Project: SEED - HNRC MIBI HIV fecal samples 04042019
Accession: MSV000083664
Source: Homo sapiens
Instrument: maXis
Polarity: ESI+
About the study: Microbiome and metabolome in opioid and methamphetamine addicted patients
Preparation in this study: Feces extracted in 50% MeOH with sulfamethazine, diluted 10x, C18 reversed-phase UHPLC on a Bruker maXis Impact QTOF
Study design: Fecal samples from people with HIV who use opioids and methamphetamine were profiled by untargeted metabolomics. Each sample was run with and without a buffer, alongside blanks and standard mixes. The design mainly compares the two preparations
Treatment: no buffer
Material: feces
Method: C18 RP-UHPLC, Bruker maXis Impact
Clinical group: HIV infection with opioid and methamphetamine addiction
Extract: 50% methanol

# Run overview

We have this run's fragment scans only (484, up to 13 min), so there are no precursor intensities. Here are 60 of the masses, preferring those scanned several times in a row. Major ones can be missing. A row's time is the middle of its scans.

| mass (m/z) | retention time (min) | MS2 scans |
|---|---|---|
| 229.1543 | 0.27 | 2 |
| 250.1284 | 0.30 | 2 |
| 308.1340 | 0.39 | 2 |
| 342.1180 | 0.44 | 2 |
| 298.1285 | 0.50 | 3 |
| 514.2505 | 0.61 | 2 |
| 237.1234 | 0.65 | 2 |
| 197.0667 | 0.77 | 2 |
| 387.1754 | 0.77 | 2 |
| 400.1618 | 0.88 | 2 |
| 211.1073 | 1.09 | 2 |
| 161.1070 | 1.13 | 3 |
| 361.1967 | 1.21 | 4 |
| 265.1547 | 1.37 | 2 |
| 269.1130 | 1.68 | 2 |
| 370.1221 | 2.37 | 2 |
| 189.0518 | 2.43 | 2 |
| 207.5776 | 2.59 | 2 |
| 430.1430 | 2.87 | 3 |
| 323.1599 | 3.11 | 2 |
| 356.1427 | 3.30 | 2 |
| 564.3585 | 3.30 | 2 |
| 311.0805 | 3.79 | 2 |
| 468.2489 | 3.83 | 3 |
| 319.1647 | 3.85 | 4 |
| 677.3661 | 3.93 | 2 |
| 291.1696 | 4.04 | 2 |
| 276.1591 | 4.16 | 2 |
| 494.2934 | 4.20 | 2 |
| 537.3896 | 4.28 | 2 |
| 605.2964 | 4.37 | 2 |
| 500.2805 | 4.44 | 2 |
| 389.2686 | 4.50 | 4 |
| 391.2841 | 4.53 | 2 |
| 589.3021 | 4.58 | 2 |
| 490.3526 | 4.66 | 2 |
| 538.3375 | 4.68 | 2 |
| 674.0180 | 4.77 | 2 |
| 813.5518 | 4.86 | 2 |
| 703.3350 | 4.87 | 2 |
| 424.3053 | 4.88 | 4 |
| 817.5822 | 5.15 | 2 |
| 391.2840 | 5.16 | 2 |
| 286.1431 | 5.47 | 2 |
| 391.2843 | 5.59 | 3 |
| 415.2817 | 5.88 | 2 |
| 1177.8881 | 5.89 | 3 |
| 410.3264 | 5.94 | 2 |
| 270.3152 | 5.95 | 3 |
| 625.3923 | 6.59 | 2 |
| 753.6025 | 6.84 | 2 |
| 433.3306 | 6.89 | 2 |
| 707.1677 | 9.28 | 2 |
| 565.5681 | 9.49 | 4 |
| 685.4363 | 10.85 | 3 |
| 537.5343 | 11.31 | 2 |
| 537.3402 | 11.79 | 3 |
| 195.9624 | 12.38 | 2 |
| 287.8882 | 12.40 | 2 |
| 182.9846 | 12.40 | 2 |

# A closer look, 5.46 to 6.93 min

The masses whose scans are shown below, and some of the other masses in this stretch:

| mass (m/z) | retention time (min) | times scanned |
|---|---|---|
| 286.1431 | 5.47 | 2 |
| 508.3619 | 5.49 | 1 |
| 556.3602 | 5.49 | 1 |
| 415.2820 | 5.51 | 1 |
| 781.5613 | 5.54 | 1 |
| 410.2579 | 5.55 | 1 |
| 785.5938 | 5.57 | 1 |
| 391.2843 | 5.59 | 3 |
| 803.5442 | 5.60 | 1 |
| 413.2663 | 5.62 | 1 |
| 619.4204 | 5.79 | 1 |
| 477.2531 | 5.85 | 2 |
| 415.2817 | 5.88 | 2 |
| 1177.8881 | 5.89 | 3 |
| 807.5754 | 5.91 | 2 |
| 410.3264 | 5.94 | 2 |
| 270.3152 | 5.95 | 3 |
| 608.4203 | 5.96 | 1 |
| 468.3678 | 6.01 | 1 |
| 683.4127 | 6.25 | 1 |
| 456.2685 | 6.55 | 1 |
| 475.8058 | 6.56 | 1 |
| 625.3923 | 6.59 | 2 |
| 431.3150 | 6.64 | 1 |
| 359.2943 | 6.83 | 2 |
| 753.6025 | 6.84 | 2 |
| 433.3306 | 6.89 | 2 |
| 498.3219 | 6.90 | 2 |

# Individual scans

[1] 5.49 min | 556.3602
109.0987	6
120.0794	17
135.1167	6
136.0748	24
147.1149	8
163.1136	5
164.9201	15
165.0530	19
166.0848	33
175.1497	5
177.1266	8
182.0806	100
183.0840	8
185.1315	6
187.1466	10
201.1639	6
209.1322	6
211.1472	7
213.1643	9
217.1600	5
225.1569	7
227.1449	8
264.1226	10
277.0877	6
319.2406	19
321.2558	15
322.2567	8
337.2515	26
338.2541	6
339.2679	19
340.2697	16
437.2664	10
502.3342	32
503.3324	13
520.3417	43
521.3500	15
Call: Ion C33H50NO6+, likely [M+H]+ of C33H49NO6; structure open. (p = 0.96). Likely class: Steroids and steroid derivatives.
Peak assignments:
- 437.2664 C28H37O4+
- 337.2515 C24H33O+
- 322.2567 C16H36NO5+
- 321.2558 C24H33+
- 319.2406 C24H31+
- 264.1226 C14H18NO4+
- 211.1472 C16H19+
- 209.1322 C16H17+
- 187.1466 C14H19+
- 185.1315 C14H17+
- 182.0806 C9H12NO3+
- 177.1266 C12H17O+
- 166.0848 C9H12NO2+
- 165.0530 C9H9O3+
- 136.0748 C8H10NO+
- 135.1167 C10H15+
- 120.0794 C8H10N+
Possible structures for C33H49NO6 [M+H]+ (probability):
- Tyr-DCA, CC(CCC(=O)NC(Cc1ccc(O)cc1)C(=O)O)C1CCC2C3CCC4CC(O)CCC4(C)C3CC(O)C12C, p=0.07
- Tyr-CDCA, CC(CCC(=O)NC(Cc1ccc(O)cc1)C(=O)O)C1CCC2C3C(O)CC4CC(O)CCC4(C)C3CCC12C, p=0.03
- none of these, p=0.90

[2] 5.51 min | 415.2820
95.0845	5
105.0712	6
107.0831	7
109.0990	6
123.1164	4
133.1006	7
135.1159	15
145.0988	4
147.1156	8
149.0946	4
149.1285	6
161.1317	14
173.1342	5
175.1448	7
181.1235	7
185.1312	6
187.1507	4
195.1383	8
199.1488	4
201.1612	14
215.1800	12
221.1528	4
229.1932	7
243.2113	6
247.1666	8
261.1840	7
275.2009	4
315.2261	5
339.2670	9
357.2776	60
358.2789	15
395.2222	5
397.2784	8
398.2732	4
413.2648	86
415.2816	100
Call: The ion is C24H40NaO4+.

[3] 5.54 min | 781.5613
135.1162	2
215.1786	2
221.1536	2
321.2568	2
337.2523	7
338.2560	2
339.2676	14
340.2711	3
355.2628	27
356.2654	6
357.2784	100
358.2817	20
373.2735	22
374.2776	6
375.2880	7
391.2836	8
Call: The ion is C48H77O8+.

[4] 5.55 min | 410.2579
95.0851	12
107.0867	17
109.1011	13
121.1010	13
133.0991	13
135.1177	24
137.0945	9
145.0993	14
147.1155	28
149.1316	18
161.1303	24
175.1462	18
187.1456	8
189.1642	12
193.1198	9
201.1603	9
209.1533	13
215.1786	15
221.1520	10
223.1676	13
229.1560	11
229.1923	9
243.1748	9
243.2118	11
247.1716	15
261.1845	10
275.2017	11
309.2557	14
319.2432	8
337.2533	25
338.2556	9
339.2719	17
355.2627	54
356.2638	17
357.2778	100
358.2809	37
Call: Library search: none. No confident formula. Low-mass fragments fit 149.1316 C11H17+, 121.1010 C9H13+, 109.1011 C8H13+, 95.0851 C7H11+.

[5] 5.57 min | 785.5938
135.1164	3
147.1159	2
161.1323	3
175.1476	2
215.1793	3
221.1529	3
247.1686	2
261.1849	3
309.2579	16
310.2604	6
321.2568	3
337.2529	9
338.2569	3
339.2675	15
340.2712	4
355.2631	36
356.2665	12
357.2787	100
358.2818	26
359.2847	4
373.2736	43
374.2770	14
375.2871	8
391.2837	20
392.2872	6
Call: The ion is C48H81O8+.

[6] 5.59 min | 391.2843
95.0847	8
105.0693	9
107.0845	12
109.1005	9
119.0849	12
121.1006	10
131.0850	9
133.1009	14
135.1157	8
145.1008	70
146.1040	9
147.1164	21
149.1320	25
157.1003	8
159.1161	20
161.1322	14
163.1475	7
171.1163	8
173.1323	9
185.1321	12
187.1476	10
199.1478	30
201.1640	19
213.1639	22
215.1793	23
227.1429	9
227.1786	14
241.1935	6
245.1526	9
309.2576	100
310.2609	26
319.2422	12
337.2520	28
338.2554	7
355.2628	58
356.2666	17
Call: C24H38O4, seen as [M+H]+. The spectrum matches 12-Ketolithocholic acid, C1CC2CC(O)CCC2(C)C2CC(=O)C3(C)C(C(C)CCC(=O)O)CCC3C12 (MSI level 2). Stereochemistry is not determined. Belongs to Lipids and lipid-like molecules > Steroids and steroid derivatives.
Peak assignments:
- 337.2520 C24H33O+
- 245.1526 C16H21O2+
- 241.1935 C18H25+
- 227.1786 C17H23+
- 215.1793 C16H23+
- 199.1478 C15H19+
- 187.1476 C14H19+
- 185.1321 C14H17+
- 173.1323 C13H17+
- 171.1163 C13H15+
- 163.1475 C12H19+
- 161.1322 C12H17+
- 159.1161 C12H15+
- 157.1003 C12H13+
- 149.1320 C11H17+
- 147.1164 C11H15+
- 145.1008 C11H13+
- 135.1157 C10H15+
- 133.1009 C10H13+
- 131.0850 C10H11+
- 121.1006 C9H13+
- 119.0849 C9H11+
- 109.1005 C8H13+
- 107.0845 C8H11+
- 105.0693 C8H9+
- 95.0847 C7H11+

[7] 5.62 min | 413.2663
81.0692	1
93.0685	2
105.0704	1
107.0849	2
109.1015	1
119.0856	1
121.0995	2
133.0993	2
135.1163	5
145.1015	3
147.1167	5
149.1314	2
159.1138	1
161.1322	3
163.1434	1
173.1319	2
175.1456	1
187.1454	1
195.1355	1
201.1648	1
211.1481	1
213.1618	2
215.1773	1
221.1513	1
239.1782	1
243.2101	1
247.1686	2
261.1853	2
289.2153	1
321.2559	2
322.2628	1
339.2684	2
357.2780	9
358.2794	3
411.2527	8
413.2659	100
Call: Appears at about the same time as scan 6, and the two masses fit one molecule, C24H38O4, as [M+H]+ there and [M+Na]+ here. The ion is then C24H38NaO4+.
Peak assignments:
- 413.2659 C24H38NaO4+ precursor
- 321.2559 C24H33+
- 289.2153 C19H29O2+
- 247.1686 C16H23O2+
- 243.2101 C18H27+
- 239.1782 C18H23+
- 213.1618 C16H21+
- 211.1481 C16H19+
- 195.1355 C10H20NaO2+
- 173.1319 C13H17+
- 161.1322 C12H17+
- 149.1314 C11H17+
- 147.1167 C11H15+
- 145.1015 C11H13+
- 135.1163 C10H15+
- 119.0856 C9H11+
- 109.1015 C8H13+
- 107.0849 C8H11+
- 105.0704 C8H9+
- 93.0685 C7H9+
- 81.0692 C6H9+
Possible structures for C24H38O4 [M+Na]+ (probability):
- CC(CCC(=O)O)C1CCC2C3CC(=O)C4CC(O)CCC4(C)C3CCC12C, p=0.10
- 7alpha-hydroxy-3-oxo-5beta-cholan-24-oate, CC(CCC(=O)O)C1CCC2C3C(O)CC4CC(=O)CCC4(C)C3CCC12C, p=0.08
- Apocholic acid, CC(CCC(=O)O)C1CCC2=C3CCC4CC(O)CCC4(C)C3CC(O)C21C, p=0.08
- none of these, p=0.74

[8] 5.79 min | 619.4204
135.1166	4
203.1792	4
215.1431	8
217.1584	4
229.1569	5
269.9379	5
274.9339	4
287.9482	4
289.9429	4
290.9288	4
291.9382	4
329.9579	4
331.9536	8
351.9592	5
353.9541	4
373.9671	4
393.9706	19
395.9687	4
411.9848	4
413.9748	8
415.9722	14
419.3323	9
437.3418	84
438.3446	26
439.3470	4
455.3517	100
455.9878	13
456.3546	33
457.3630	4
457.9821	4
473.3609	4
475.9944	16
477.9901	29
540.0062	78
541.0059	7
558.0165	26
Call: The ion is C36H59O8+. Some main peaks are unassigned, so the spectrum may be mixed.

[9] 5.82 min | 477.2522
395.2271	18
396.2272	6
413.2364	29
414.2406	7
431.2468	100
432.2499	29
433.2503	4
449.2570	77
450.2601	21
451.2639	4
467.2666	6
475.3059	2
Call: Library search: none. Candidate ion formulas, none certain: C24H37N4O4S+, score 0.17.

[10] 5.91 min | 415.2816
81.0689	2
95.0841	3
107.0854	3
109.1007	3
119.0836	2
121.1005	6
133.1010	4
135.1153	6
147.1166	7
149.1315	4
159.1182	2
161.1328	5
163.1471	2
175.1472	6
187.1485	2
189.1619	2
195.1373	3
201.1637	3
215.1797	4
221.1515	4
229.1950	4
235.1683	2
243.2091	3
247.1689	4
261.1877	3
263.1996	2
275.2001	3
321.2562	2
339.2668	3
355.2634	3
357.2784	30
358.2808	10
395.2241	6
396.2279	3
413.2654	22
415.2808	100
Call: The ion is C24H40NaO4+.

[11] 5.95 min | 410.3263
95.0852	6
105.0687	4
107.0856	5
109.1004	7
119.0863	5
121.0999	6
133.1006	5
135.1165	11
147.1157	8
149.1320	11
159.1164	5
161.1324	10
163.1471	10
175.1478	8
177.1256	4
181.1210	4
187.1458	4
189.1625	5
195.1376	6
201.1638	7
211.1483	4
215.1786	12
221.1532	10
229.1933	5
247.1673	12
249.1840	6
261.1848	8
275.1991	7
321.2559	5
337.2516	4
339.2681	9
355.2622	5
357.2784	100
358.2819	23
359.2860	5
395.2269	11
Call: Ion C24H44NO4+, likely [M+NH4]+ of C24H40O4; structure open.

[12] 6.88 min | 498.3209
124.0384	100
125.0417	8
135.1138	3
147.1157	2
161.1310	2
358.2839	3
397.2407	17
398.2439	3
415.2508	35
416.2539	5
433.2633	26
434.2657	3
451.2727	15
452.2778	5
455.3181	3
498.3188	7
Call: Ion C30H44NO5+, likely [M+H]+ of C30H43NO5; structure open. (p = 0.92). Likely class: Steroids and steroid derivatives. This scan alone may not settle the call.
Peak assignments:
- 498.3188 C30H44NO5+ precursor
- 124.0384 C6H6NO2+
Possible structures for C30H43NO5 [M+H]+ (probability):
- CC(CCC(=O)O)C1CCC2C3C(O)CC4CC(OC(=O)c5ccncc5)CCC4(C)C3CCC12C (in silico), p=0.07
- CC(CCC(=O)O)C1CCC2C3C(O)CC4CC(OC(=O)c5cccnc5)CCC4(C)C3CCC12C (in silico), p=0.05
- none of these, p=0.88

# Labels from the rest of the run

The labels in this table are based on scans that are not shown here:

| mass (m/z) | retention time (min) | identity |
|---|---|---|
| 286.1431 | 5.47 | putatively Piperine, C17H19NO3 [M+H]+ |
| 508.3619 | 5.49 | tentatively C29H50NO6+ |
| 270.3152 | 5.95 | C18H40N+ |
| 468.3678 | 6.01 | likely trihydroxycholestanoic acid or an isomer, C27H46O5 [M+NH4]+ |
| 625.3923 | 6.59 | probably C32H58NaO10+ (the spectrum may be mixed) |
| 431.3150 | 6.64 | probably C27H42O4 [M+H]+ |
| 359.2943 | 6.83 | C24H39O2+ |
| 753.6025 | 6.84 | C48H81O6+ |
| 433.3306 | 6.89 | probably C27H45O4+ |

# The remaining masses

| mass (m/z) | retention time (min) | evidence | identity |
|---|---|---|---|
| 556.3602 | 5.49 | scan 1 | probably C33H49NO6 [M+H]+ |
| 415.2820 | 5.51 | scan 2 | probably C24H40NaO4+ |
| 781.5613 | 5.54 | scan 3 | probably C48H77O8+ |
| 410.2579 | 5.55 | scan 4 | no label |
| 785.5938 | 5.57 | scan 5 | probably C48H81O8+ |
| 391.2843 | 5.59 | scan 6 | putatively 12-Ketolithocholic acid, C24H38O4 [M+H]+ |
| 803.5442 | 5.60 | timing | probably [2M+Na]+ of the molecule that gives 391.2843 (putatively 12-Ketolithocholic acid) |
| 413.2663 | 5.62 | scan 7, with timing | probably [M+Na]+ of the molecule that gives 391.2843 (putatively 12-Ketolithocholic acid) |
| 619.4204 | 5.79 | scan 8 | probably C36H59O8+ (the spectrum may be mixed) |
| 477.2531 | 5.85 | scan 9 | no label |
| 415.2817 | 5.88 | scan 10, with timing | probably [M+Na]+ of the molecule that gives 410.3264 (C24H40O4) |
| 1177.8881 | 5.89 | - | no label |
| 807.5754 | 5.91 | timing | probably [2M+Na]+ of the molecule that gives 410.3264 (C24H40O4) |
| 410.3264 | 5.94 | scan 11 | probably C24H40O4 [M+NH4]+ |
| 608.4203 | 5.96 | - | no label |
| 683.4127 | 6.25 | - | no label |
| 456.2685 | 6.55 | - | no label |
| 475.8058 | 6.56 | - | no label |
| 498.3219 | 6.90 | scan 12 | probably C30H43NO5 [M+H]+ |

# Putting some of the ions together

- At 5.59 min, 3 masses probably come from one molecule, putatively 12-Ketolithocholic acid (C24H38O4): 391.2843 [M+H]+, 413.2663 [M+Na]+ and 803.5442 [2M+Na]+.
- At 5.94 min, 3 masses probably come from one molecule, C24H40O4: 410.3264 [M+NH4]+, 415.2817 [M+Na]+ and 807.5754 [2M+Na]+.